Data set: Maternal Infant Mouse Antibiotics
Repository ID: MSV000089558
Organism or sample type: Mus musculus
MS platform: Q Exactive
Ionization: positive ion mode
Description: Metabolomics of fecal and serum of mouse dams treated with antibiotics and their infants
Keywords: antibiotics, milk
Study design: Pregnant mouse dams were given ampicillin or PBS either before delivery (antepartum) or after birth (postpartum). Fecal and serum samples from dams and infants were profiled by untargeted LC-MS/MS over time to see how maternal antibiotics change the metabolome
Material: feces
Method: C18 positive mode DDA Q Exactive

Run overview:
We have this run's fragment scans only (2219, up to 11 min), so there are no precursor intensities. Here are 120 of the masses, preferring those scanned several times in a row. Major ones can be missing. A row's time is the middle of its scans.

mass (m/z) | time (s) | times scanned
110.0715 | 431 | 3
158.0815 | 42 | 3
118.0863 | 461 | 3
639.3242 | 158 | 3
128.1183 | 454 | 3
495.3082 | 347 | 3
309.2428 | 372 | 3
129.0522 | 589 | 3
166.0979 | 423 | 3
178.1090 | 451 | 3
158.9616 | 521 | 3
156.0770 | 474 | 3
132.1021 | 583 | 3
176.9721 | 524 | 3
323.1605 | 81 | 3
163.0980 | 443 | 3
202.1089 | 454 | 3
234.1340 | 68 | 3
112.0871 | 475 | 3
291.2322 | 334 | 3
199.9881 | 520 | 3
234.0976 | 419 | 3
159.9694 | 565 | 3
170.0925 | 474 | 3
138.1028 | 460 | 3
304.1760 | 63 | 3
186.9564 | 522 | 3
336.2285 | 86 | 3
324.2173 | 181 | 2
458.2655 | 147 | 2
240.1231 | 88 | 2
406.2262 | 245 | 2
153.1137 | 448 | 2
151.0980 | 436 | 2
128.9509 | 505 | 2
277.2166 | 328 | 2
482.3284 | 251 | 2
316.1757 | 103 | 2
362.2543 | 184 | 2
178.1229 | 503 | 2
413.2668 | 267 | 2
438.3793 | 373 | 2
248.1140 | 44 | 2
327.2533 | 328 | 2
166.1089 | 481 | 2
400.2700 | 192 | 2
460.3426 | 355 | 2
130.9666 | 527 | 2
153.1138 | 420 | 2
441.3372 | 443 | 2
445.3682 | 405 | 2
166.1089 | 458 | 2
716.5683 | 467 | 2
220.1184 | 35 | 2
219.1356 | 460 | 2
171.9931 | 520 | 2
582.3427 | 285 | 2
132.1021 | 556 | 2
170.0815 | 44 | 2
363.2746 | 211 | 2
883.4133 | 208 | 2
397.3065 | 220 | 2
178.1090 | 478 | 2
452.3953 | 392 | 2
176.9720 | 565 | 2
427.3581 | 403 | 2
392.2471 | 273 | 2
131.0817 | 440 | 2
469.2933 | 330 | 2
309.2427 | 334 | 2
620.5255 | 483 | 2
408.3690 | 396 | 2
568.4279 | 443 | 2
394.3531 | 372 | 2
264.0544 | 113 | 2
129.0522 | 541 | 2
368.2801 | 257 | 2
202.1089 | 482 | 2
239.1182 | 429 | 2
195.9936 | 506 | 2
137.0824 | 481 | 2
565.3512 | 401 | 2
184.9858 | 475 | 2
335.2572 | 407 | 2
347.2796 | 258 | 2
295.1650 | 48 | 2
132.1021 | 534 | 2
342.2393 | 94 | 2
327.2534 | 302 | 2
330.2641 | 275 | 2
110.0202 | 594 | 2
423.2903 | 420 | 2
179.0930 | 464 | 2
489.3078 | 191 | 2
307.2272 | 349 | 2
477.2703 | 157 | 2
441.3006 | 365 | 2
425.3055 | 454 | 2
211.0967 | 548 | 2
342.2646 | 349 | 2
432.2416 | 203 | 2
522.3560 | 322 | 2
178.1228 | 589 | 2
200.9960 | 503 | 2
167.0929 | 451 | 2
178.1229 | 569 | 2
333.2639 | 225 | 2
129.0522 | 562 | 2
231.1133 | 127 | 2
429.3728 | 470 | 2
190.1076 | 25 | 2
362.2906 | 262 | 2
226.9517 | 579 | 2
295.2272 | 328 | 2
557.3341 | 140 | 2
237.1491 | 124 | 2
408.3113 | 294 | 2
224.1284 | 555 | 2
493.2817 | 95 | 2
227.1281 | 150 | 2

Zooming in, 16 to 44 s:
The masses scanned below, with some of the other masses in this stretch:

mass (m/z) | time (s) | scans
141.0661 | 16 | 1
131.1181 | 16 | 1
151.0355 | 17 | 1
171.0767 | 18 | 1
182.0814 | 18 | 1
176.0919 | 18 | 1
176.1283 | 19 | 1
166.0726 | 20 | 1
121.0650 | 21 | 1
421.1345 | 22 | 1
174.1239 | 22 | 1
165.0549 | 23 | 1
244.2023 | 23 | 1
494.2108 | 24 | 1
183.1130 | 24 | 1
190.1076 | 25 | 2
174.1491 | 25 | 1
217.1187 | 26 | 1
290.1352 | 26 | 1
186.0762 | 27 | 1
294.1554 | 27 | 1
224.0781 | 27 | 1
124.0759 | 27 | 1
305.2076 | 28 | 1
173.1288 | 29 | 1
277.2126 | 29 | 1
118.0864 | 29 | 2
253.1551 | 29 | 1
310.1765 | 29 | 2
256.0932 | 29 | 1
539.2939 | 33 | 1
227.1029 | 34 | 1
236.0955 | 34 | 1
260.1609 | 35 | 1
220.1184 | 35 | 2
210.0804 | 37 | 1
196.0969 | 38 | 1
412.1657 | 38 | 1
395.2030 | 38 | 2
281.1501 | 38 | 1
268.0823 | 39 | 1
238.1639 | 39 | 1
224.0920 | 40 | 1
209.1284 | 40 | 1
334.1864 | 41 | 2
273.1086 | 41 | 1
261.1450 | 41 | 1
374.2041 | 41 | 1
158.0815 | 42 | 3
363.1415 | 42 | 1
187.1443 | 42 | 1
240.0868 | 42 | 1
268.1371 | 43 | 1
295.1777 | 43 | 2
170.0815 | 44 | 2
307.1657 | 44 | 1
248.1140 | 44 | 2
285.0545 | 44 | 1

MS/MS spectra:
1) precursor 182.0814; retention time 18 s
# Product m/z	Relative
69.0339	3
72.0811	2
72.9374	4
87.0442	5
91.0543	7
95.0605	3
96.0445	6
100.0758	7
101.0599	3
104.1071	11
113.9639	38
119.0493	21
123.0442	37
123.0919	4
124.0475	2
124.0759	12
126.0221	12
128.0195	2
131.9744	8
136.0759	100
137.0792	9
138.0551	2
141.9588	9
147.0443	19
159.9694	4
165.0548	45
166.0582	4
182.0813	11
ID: [M+H]+ of C9H11NO3; best candidate, uncertain: Tyrosine, NC(Cc1ccc(O)cc1)C(=O)O. (p = 0.66).
Peaks: 182.0813 C9H12NO3+ precursor | 165.0548 C9H9O3+ loss of NH3 | 147.0443 C9H7O2+ loss of H2O + NH3 | 136.0759 C8H10NO+ loss of CH2O2 | 124.0759 C7H10NO+ loss of C2H2O2 | 123.0442 C7H7O2+ loss of C2H5NO | 119.0493 C8H7O+ loss of CH5NO2 | 100.0758 C5H10NO+ loss of C4H2O2 | 96.0445 C5H6NO+ loss of C4H6O2 | 91.0543 C7H7+ loss of C2H5NO3 | 87.0442 C4H7O2+ loss of C5H5NO
Ranked candidates for C9H11NO3 [M+H]+: Tyrosine, NC(Cc1ccc(O)cc1)C(=O)O, p=0.66 | other, p=0.34

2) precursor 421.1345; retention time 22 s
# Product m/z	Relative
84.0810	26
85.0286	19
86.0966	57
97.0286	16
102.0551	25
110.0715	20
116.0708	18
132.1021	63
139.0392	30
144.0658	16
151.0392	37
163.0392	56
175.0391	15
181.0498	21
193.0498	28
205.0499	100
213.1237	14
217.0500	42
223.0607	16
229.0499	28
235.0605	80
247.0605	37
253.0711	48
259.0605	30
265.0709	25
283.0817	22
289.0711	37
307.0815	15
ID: Neutral losses: C12H20O10 to 97.0286. By mass alone: 144.0658 C6H10NO3+, 139.0392 C7H7O3+, 132.1021 C6H14NO2+, 116.0708 C5H10NO2+, 110.0715 C5H8N3+, 102.0551 C4H8NO2+, 97.0286 C5H5O2+, 86.0966 C5H12N+, 85.0286 C4H5O2+, 84.0810 C5H10N+. Often a marker: 110.0715 (histidine immonium), 86.0966 (leucine or isoleucine immonium), 84.0810 (lysine or pipecolate immonium); isomers are possible.

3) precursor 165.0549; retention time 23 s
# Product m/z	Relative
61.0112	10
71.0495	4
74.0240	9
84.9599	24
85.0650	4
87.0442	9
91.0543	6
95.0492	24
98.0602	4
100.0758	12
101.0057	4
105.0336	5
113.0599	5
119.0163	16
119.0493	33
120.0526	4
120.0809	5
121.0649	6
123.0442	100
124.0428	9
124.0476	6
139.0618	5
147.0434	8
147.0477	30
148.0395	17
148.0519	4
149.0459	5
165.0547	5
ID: Elutes with scan 1, and together they fit one molecule, C9H11NO3, as [M+H]+ there and [M+H-NH3]+ here. So this ion is probably C9H9O3+.
Peaks: 165.0547 C9H9O3+ precursor | 147.0434 C9H7O2+ loss of H2O | 123.0442 C7H7O2+ loss of C2H2O | 121.0649 C8H9O+ loss of CO2 | 119.0493 C8H7O+ loss of CH2O2 | 105.0336 C7H5O+ loss of C2H4O2 | 95.0492 C6H7O+ loss of C3H2O2 | 91.0543 C7H7+ loss of C2H2O3

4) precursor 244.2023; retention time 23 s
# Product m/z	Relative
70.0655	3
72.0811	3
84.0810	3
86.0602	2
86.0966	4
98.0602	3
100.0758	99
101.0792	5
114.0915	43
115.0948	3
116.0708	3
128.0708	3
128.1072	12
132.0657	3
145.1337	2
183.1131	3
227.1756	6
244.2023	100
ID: Ion C12H26N3O2+, likely [M+H]+ of C12H25N3O2; structure open. (p = 0.94).
Peaks: 244.2023 C12H26N3O2+ precursor | 227.1756 C12H23N2O2+ loss of NH3 | 128.1072 C7H14NO+ loss of C5H12N2O | 114.0915 C6H12NO+ loss of C6H14N2O | 100.0758 C5H10NO+ loss of C7H16N2O
Ranked candidates for C12H25N3O2 [M+H]+: CCC(=O)NCCCCNCCCNC(C)=O (in silico), p=0.11 | CCC(=O)NCCCNCCCCNC(C)=O (in silico), p=0.05 | other, p=0.84

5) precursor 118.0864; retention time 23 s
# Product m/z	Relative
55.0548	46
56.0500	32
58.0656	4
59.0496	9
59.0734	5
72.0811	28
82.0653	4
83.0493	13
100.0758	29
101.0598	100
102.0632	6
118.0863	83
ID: [M+H]+ of C5H11NO2. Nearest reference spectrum 5-aminopentanoate, NCCCCC(=O)O; the fit is partial, so an isomer is as likely. Ambiguous: 3-Amino-2,2-dimethylpropanoic acid (CC(C)(CN)C(=O)O) fits too.
Peaks: 118.0863 C5H12NO2+ precursor | 101.0598 C5H9O2+ loss of NH3 | 100.0758 C5H10NO+ loss of H2O | 83.0493 C5H7O+ loss of H2O + NH3 | 82.0653 C5H8N+ loss of 2 H2O | 72.0811 C4H10N+ loss of CH2O2 | 59.0496 C3H7O+ loss of C2H5NO | 58.0656 C3H8N+ loss of C2H4O2 | 56.0500 C3H6N+ loss of C2H6O2 | 55.0548 C4H7+ loss of CH5NO2

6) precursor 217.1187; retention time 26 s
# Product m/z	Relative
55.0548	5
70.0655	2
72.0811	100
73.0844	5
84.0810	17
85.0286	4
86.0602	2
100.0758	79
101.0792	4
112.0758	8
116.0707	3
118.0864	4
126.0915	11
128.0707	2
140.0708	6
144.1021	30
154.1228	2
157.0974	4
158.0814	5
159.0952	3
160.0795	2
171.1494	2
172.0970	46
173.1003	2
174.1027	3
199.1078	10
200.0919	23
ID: Ion C9H17N2O4+, likely [M+H]+ of C9H16N2O4; structure open. (p = 0.98).
Peaks: 200.0919 C9H14NO4+ loss of NH3 | 199.1078 C9H15N2O3+ loss of H2O | 172.0970 C8H14NO3+ loss of CH3NO | 158.0814 C7H12NO3+ loss of C2H5NO | 157.0974 C7H13N2O2+ loss of C2H4O2 | 144.1021 C7H14NO2+ loss of C2H3NO2 | 140.0708 C7H10NO2+ loss of C2H7NO2 | 126.0915 C7H12NO+ loss of C2H5NO3 | 118.0864 C5H12NO2+ loss of C4H5NO2 | 112.0758 C6H10NO+ loss of C3H7NO3 | 100.0758 C5H10NO+ loss of C4H7NO3 | 85.0286 C4H5O2+ loss of C5H12N2O2 | 84.0810 C5H10N+ loss of C4H7NO4 | 72.0811 C4H10N+ loss of C5H7NO4 | 55.0548 C4H7+ loss of C5H10N2O4
Ranked candidates for C9H16N2O4 [M+H]+: 2-[(2-acetamidoacetyl)amino]-3-methylbutanoic acid, CC(=O)NCC(=O)NC(C(=O)O)C(C)C, p=0.14 | CC(NC(=O)C(NC=O)C(C)C)C(=O)O (in silico), p=0.10 | other, p=0.76

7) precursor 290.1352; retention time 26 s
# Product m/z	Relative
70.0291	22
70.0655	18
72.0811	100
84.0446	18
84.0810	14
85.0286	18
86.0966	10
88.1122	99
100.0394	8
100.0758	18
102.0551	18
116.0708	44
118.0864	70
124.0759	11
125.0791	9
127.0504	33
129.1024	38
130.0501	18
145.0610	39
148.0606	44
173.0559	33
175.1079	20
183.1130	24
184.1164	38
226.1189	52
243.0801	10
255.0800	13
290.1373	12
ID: Best ion formula, uncertain: C11H20N3O6+. (p = 0.57).
Peaks: 290.1373 C11H20N3O6+ precursor | 226.1189 C10H16N3O3+ loss of CH2O2 + H2O | 183.1130 C9H15N2O2+ loss of C2H5NO4 | 175.1079 C7H15N2O3+ loss of C4H5NO3 | 173.0559 C6H9N2O4+ loss of C5H11NO2 | 148.0606 C5H10NO4+ loss of C6H10N2O2 | 145.0610 C5H9N2O3+ loss of C6H11NO3 | 130.0501 C5H8NO3+ loss of C6H12N2O3 | 129.1024 C6H13N2O+ loss of C5H7NO5 | 127.0504 C5H7N2O2+ loss of C6H13NO4 | 124.0759 C7H10NO+ loss of C4H10N2O5 | 118.0864 C5H12NO2+ loss of C6H8N2O4 | 116.0708 C5H10NO2+ loss of C6H10N2O4 | 102.0551 C4H8NO2+ loss of C7H12N2O4 | 100.0758 C5H10NO+ loss of C6H10N2O5 | 100.0394 C4H6NO2+ loss of C7H14N2O4 | 88.1122 C5H14N+ | 86.0966 C5H12N+ | 85.0286 C4H5O2+ | 84.0810 C5H10N+ | 84.0446 C4H6NO+ | 72.0811 C4H10N+ | 70.0655 C4H8N+ | 70.0291 C3H4NO+
Ranked candidates for C11H19N3O6 [M+H]+: Gly-Asp-Val, CC(C)C(NC(=O)C(CC(=O)O)NC(=O)CN)C(=O)O, p=0.15 | Asp-Gly-Val, CC(C)C(NC(=O)CNC(=O)C(N)CC(=O)O)C(=O)O, p=0.13 | other, p=0.72

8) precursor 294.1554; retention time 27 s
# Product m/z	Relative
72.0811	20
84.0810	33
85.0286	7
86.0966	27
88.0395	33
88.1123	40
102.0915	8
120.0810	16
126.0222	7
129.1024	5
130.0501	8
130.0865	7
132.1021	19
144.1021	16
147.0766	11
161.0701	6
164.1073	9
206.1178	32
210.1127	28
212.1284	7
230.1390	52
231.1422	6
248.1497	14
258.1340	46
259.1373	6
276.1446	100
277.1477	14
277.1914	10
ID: Ion C12H24NO7+, likely [M+H]+ of C12H23NO7; structure open. (p = 0.99).
Peaks: 276.1446 C12H22NO6+ loss of H2O | 258.1340 C12H20NO5+ loss of 2 H2O | 248.1497 C11H22NO5+ loss of CH2O2 | 230.1390 C11H20NO4+ loss of CH2O2 + H2O | 212.1284 C11H18NO3+ | 210.1127 C11H16NO3+ | 164.1073 C10H14NO+ | 144.1021 C7H14NO2+ loss of C5H10O5 | 132.1021 C6H14NO2+ loss of C6H10O5 | 130.0865 C6H12NO2+ loss of C6H12O5 | 130.0501 C5H8NO3+ loss of C7H16O4 | 120.0810 C8H10N+ | 102.0915 C5H12NO+ loss of C7H12O6 | 88.1123 C5H14N+ | 88.0395 C3H6NO2+ | 86.0966 C5H12N+ | 85.0286 C4H5O2+ | 84.0810 C5H10N+ | 72.0811 C4H10N+
Ranked candidates for C12H23NO7 [M+H]+: CC(C)CC(NCC(=O)C(O)C(O)C(O)CO)C(=O)O, p=0.07 | CC(C)CC(NC(C=O)C(O)C(O)C(O)CO)C(=O)O, p=0.03 | other, p=0.90

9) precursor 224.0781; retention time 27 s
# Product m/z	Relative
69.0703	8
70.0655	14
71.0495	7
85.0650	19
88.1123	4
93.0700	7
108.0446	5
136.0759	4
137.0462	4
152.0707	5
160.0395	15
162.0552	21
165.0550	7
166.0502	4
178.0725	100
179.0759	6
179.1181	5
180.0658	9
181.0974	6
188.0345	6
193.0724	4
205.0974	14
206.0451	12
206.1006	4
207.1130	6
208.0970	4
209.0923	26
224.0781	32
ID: Best ion formula, uncertain: C8H10N5O3+. The call may need more than this one scan. (p = 0.84).
Peaks: 224.0781 C8H10N5O3+ precursor | 178.0725 C7H8N5O+ loss of CH2O2 | 137.0462 C5H5N4O+ loss of C3H5NO2 | 108.0446 C6H6NO+ loss of C2H4N4O2 | 85.0650 C5H9O+ loss of C3HN5O2 | 71.0495 C4H7O+ loss of C4H3N5O2 | 70.0655 C4H8N+ loss of C4H2N4O3 | 69.0703 C5H9+ loss of C3HN5O3

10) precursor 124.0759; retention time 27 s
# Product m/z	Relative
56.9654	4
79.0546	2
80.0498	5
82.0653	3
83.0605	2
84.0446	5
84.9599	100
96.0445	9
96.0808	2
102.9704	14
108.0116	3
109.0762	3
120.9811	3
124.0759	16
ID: Composition C7H10NO+; not identified further. May be an in-source fragment.

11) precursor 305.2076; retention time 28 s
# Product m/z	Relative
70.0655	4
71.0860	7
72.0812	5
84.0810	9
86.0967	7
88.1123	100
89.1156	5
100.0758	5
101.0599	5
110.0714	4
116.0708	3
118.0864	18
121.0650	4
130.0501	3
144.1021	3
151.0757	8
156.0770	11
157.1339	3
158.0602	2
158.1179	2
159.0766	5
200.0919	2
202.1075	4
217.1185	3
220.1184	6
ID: Candidate ion formulas, none certain: C14H29N2O5+ 0.45. By mass alone: 118.0864 C5H12NO2+, 101.0599 C5H9O2+, 88.1123 C5H14N+, 86.0967 C5H12N+, 84.0810 C5H10N+, 72.0812 C4H10N+, 71.0860 C5H11+.

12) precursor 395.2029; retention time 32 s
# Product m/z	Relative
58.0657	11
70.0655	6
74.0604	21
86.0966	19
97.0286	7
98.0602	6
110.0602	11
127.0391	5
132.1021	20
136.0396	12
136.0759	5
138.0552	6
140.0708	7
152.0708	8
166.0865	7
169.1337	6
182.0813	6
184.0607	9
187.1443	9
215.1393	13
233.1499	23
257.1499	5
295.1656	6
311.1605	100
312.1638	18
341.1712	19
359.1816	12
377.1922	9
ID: Ion C16H31N2O9+, likely [M+H]+ of C16H30N2O9; structure open. (p = 0.87).
Peaks: 377.1922 C16H29N2O8+ loss of H2O | 359.1816 C16H27N2O7+ loss of 2 H2O | 341.1712 C16H25N2O6+ loss of 3 H2O | 311.1605 C15H23N2O5+ | 295.1656 C15H23N2O4+ | 257.1499 C12H21N2O4+ loss of C4H10O5 | 233.1499 C10H21N2O4+ loss of C6H10O5 | 215.1393 C10H19N2O3+ loss of C6H12O6 | 187.1443 C9H19N2O2+ | 184.0607 C8H10NO4+ | 182.0813 C9H12NO3+ | 169.1337 C9H17N2O+ | 166.0865 C9H12NO2+ | 152.0708 C8H10NO2+ | 140.0708 C7H10NO2+ | 138.0552 C7H8NO2+ | 136.0759 C8H10NO+ | 136.0396 C7H6NO2+ | 132.1021 C6H14NO2+ | 127.0391 C6H7O3+ | 110.0602 C6H8NO+ | 98.0602 C5H8NO+ | 97.0286 C5H5O2+ | 86.0966 C5H12N+ | 74.0604 C3H8NO+ | 70.0655 C4H8N+ | 58.0657 C3H8N+

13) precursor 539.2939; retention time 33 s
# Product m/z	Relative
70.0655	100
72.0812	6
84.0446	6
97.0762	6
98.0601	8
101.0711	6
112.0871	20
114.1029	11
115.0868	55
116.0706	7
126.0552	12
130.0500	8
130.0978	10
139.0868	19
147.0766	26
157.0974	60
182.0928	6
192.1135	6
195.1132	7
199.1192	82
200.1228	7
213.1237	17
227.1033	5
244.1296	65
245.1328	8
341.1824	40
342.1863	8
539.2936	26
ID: By mass alone: 157.0974 C7H13N2O2+, 147.0766 C5H11N2O3+, 139.0868 C7H11N2O+, 130.0978 C5H12N3O+, 130.0500 C5H8NO3+, 126.0552 C6H8NO2+, 116.0706 C5H10NO2+, 115.0868 C5H11N2O+, 114.1029 C5H12N3+, 112.0871 C5H10N3+, 101.0711 C4H9N2O+, 98.0601 C5H8NO+, 97.0762 C5H9N2+, 84.0446 C4H6NO+, 72.0812 C4H10N+, 70.0655 C4H8N+. Often a marker: 70.0655 (proline immonium); isomers are possible.

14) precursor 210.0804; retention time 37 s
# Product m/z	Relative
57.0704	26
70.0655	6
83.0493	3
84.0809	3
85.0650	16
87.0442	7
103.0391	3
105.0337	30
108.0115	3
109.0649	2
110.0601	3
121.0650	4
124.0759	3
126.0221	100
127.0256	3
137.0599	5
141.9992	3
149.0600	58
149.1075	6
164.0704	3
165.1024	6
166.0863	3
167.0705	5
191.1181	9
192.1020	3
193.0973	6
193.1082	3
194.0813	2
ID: Ion C7H16NO4S+, likely [M+H]+ of C7H15NO4S; structure open. (p = 0.94).
Peaks: 126.0221 C2H8NO3S+ loss of C5H8O | 105.0337 C7H5O+ | 87.0442 C4H7O2+ loss of C3H9NO2S | 85.0650 C5H9O+ loss of C2H7NO3S | 70.0655 C4H8N+ loss of C3H8O4S | 57.0704 C4H9+ loss of C3H7NO4S
Ranked candidates for C7H15NO4S [M+H]+: Tau-C5:0, CCCCC(=O)NCCS(=O)(=O)O (in silico), p=0.06 | CC(C)CC(=O)NCCS(=O)(=O)O (in silico), p=0.05 | other, p=0.89

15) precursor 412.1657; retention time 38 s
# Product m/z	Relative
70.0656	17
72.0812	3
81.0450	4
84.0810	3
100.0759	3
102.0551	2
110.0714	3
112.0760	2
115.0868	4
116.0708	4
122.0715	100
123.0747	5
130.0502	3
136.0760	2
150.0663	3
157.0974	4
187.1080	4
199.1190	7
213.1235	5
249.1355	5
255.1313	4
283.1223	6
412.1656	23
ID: By mass alone: 122.0715 C6H8N3+, 70.0656 C4H8N+. Often a marker: 70.0656 (proline immonium); isomers are possible.

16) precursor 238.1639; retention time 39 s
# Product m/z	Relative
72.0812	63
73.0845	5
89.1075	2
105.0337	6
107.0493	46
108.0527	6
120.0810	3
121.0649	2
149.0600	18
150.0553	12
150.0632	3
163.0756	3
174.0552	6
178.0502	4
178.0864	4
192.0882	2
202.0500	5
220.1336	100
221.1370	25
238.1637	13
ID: Ion C13H21N2O2+, likely [M+H]+ of C13H20N2O2; structure open. What was isolated is the M+1 isotope of that ion. (p = 0.88)

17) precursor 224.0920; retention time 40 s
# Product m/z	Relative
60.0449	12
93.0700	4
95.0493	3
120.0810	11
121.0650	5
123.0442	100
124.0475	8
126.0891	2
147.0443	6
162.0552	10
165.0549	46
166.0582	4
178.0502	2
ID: Ion C11H14NO4+, likely [M+H]+ of C11H13NO4; structure open. (p = 0.99).
Peaks: 165.0549 C9H9O3+ loss of C2H5NO | 162.0552 C9H8NO2+ loss of C2H6O2 | 147.0443 C9H7O2+ loss of C2H7NO2 | 123.0442 C7H7O2+ loss of C4H7NO2 | 121.0650 C8H9O+ loss of C3H5NO3 | 120.0810 C8H10N+ loss of C3H4O4 | 60.0449 C2H6NO+ loss of C9H8O3
Ranked candidates for C11H13NO4 [M+H]+: 3-acetamido-3-(4-hydroxyphenyl)propanoic acid, CC(=O)NC(CC(=O)O)c1ccc(O)cc1 (in silico), p=0.12 | other, p=0.88

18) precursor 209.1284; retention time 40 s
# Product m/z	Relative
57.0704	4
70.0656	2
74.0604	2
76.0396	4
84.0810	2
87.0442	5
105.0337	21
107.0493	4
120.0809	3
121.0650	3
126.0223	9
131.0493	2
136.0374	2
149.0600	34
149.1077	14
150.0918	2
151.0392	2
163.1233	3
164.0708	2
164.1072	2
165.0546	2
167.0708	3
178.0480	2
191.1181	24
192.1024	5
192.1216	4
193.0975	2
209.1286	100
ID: Best ion formula, uncertain: C11H17N2O2+. (p = 0.78).
Peaks: 209.1286 C11H17N2O2+ precursor | 193.0975 C10H13N2O2+ loss of CH4 | 192.1024 C11H14NO2+ loss of NH3 | 191.1181 C11H15N2O+ loss of H2O | 164.1072 C10H14NO+ loss of CH3NO | 164.0708 C9H10NO2+ loss of C2H7N | 163.1233 C10H15N2+ loss of CH2O2 | 150.0918 C9H12NO+ loss of C2H5NO | 149.1077 C9H13N2+ loss of C2H4O2 | 149.0600 C9H9O2+ loss of C2H8N2 | 131.0493 C9H7O+ | 121.0650 C8H9O+ loss of C3H8N2O | 120.0809 C8H10N+ loss of C3H7NO2 | 107.0493 C7H7O+ loss of C4H10N2O | 105.0337 C7H5O+ loss of C4H12N2O | 87.0442 C4H7O2+ loss of C7H10N2 | 84.0810 C5H10N+ loss of C6H7NO2 | 76.0396 C2H6NO2+ loss of C9H11N | 74.0604 C3H8NO+ loss of C8H9NO | 70.0656 C4H8N+ loss of C7H9NO2 | 57.0704 C4H9+ loss of C7H8N2O2

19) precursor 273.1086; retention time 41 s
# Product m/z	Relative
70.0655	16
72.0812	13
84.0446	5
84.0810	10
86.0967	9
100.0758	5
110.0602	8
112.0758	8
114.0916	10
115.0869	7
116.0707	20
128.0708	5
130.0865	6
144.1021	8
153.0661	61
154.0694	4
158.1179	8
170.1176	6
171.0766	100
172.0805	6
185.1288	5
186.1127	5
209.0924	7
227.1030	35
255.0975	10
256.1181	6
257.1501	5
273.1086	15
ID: Ion C11H17N2O6+, likely [M+H]+ of C11H16N2O6; structure open. (p = 0.84).
Peaks: 273.1086 C11H17N2O6+ precursor | 255.0975 C11H15N2O5+ loss of H2O | 227.1030 C10H15N2O4+ loss of CH2O2 | 209.0924 C10H13N2O3+ loss of CH2O2 + H2O | 186.1127 C9H16NO3+ loss of C2HNO3 | 185.1288 C9H17N2O2+ loss of C2O4 | 171.0766 C7H11N2O3+ loss of C4H6O3 | 170.1176 C9H16NO2+ loss of C2HNO4 | 158.1179 C8H16NO2+ loss of C3HNO4 | 153.0661 C7H9N2O2+ loss of C4H8O4 | 144.1021 C7H14NO2+ loss of C4H3NO4 | 130.0865 C6H12NO2+ loss of C5H5NO4 | 128.0708 C6H10NO2+ loss of C5H7NO4 | 116.0707 C5H10NO2+ loss of C6H7NO4 | 115.0869 C5H11N2O+ loss of C6H6O5 | 114.0916 C6H12NO+ loss of C5H5NO5 | 112.0758 C6H10NO+ loss of C5H7NO5 | 110.0602 C6H8NO+ loss of C5H9NO5 | 100.0758 C5H10NO+ loss of C6H7NO5 | 86.0967 C5H12N+ loss of C6H5NO6 | 84.0810 C5H10N+ loss of C6H7NO6 | 84.0446 C4H6NO+ loss of C7H11NO5 | 72.0812 C4H10N+ | 70.0655 C4H8N+

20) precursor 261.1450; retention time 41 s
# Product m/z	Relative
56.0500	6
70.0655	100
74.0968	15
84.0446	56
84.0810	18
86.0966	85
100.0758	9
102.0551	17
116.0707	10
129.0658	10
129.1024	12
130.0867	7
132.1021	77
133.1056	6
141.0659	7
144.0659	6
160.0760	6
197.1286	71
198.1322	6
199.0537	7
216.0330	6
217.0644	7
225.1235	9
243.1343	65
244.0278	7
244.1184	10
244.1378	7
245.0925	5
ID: Ion C11H21N2O5+, likely [M+H]+ of C11H20N2O5; structure open. (p = 0.96).
Peaks: 244.1184 C11H18NO5+ loss of NH3 | 243.1343 C11H19N2O4+ loss of H2O | 225.1235 C11H17N2O3+ loss of 2 H2O | 197.1286 C10H17N2O2+ loss of CH2O2 + H2O | 160.0760 C10H10NO+ | 144.0659 C6H10NO3+ loss of C5H11NO2 | 141.0659 C6H9N2O2+ loss of C5H12O3 | 132.1021 C6H14NO2+ loss of C5H7NO3 | 130.0867 C6H12NO2+ loss of C5H9NO3 | 129.1024 C6H13N2O+ loss of C5H8O4 | 129.0658 C5H9N2O2+ loss of C6H12O3 | 116.0707 C5H10NO2+ loss of C6H11NO3 | 102.0551 C4H8NO2+ loss of C7H13NO3 | 100.0758 C5H10NO+ loss of C6H11NO4 | 86.0966 C5H12N+ loss of C6H9NO5 | 84.0810 C5H10N+ loss of C6H11NO5 | 84.0446 C4H6NO+ loss of C7H15NO4 | 74.0968 C4H12N+ loss of C7H9NO5 | 70.0655 C4H8N+ loss of C7H13NO5 | 56.0500 C3H6N+
Ranked candidates for C11H20N2O5 [M+H]+: Glu-Leu, CC(C)CC(NC(=O)C(N)CCC(=O)O)C(=O)O, p=0.19 | glutamylisoleucine, CCC(C)C(NC(=O)C(N)CCC(=O)O)C(=O)O, p=0.10 | other, p=0.71

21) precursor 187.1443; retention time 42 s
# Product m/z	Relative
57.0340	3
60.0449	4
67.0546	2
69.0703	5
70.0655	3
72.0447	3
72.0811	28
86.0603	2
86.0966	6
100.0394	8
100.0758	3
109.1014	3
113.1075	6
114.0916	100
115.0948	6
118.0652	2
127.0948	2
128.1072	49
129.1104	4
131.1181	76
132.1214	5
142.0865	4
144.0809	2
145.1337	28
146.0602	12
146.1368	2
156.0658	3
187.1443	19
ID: Ion C9H19N2O2+, likely [M+H]+ of C9H18N2O2; structure open. (p = 0.98). Class: Carboxylic acids and derivatives.
Peaks: 187.1443 C9H19N2O2+ precursor | 145.1337 C7H17N2O+ loss of C2H2O | 131.1181 C6H15N2O+ loss of C3H4O | 128.1072 C7H14NO+ loss of C2H5NO | 114.0916 C6H12NO+ loss of C3H7NO | 113.1075 C6H13N2+ loss of C3H6O2 | 100.0394 C4H6NO2+ loss of C5H13N | 86.0966 C5H12N+ loss of C4H7NO2 | 72.0811 C4H10N+ loss of C5H9NO2 | 69.0703 C5H9+ loss of C4H10N2O2 | 60.0449 C2H6NO+ loss of C7H13NO
Ranked candidates for C9H18N2O2 [M+H]+: N-(4-acetamidobutyl)propanamide, CCC(=O)NCCCCNC(C)=O (in silico), p=0.23 | other, p=0.77

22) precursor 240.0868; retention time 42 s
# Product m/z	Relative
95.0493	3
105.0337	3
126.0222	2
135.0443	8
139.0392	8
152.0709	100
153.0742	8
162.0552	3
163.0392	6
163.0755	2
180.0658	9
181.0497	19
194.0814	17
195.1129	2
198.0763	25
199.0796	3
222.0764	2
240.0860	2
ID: Level 2: N-Acetyl-3-hydroxy-L-tyrosine | C11H13NO5 | [M+H]+ | CC(=O)NC(Cc1ccc(O)c(O)c1)C(=O)O.
Peaks: 240.0860 C11H14NO5+ precursor | 222.0764 C11H12NO4+ loss of H2O | 198.0763 C9H12NO4+ loss of C2H2O | 194.0814 C10H12NO3+ loss of CH2O2 | 181.0497 C9H9O4+ from *C(Cc1ccc(O)c(O)c1)C(=O)O | 180.0658 C9H10NO3+ loss of C2H4O2 | 163.0392 C9H7O3+ loss of C2H7NO2 | 162.0552 C9H8NO2+ loss of C2H6O3 | 152.0709 C8H10NO2+ loss of C3H4O3 | 139.0392 C7H7O3+ loss of C4H7NO2 | 135.0443 C8H7O2+ loss of C3H7NO3

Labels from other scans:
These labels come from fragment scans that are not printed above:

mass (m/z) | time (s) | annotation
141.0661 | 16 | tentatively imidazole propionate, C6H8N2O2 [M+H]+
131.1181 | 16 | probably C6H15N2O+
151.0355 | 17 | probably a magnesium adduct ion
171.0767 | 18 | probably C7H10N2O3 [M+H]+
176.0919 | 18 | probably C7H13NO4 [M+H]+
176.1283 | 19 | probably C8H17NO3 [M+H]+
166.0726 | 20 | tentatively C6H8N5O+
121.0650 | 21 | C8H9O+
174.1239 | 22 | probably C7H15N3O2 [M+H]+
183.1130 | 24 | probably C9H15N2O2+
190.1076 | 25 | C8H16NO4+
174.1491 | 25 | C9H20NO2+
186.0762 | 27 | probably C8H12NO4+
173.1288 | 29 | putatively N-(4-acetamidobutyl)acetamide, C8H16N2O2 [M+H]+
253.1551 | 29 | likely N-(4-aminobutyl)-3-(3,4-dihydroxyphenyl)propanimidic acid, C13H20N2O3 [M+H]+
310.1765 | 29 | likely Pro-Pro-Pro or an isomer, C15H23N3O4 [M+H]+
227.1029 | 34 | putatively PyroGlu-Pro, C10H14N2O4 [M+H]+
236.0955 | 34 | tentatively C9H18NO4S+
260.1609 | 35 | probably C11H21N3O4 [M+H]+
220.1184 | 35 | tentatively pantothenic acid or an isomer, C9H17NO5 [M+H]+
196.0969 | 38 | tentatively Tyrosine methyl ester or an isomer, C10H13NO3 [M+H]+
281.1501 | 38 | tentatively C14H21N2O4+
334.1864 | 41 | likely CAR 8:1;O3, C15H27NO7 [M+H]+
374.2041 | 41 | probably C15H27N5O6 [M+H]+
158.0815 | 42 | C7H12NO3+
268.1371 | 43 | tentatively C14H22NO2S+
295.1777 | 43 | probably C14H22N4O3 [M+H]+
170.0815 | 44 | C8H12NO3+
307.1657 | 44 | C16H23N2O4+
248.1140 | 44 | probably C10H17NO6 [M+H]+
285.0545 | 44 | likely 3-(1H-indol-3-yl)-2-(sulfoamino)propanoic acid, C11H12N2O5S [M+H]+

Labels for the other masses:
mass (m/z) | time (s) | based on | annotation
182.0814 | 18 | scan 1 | tentatively Tyrosine, C9H11NO3 [M+H]+
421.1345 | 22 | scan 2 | unlabelled
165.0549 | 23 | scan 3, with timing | probably [M+H-NH3]+ of the molecule that gives 182.0814 (tentatively Tyrosine)
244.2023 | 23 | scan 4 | probably C12H25N3O2 [M+H]+
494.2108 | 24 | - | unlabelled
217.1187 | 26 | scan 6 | probably C9H16N2O4 [M+H]+
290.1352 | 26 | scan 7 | tentatively C11H20N3O6+
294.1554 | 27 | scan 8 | probably C12H23NO7 [M+H]+
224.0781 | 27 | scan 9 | tentatively C8H10N5O3+
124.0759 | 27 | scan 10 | probably C7H10NO+
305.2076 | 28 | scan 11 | unlabelled
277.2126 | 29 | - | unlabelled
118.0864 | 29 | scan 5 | tentatively 5-aminopentanoate or an isomer, C5H11NO2 [M+H]+
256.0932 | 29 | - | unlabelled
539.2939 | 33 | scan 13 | unlabelled
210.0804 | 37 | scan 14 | probably C7H15NO4S [M+H]+
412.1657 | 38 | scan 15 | unlabelled
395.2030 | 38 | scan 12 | probably C16H30N2O9 [M+H]+
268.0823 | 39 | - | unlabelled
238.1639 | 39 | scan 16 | perhaps an isotope peak of C13H21N2O2+
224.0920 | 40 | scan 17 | probably C11H13NO4 [M+H]+
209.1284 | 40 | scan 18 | tentatively C11H17N2O2+
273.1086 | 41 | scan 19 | probably C11H16N2O6 [M+H]+
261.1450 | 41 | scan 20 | probably C11H20N2O5 [M+H]+
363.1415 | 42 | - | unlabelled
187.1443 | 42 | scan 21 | probably C9H18N2O2 [M+H]+
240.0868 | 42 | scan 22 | putatively N-Acetyl-3-hydroxy-L-tyrosine, C11H13NO5 [M+H]+

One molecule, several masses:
- At 18 s, 2 masses probably come from one molecule, tentatively Tyrosine (C9H11NO3): 182.0814 [M+H]+ and 165.0549 [M+H-NH3]+.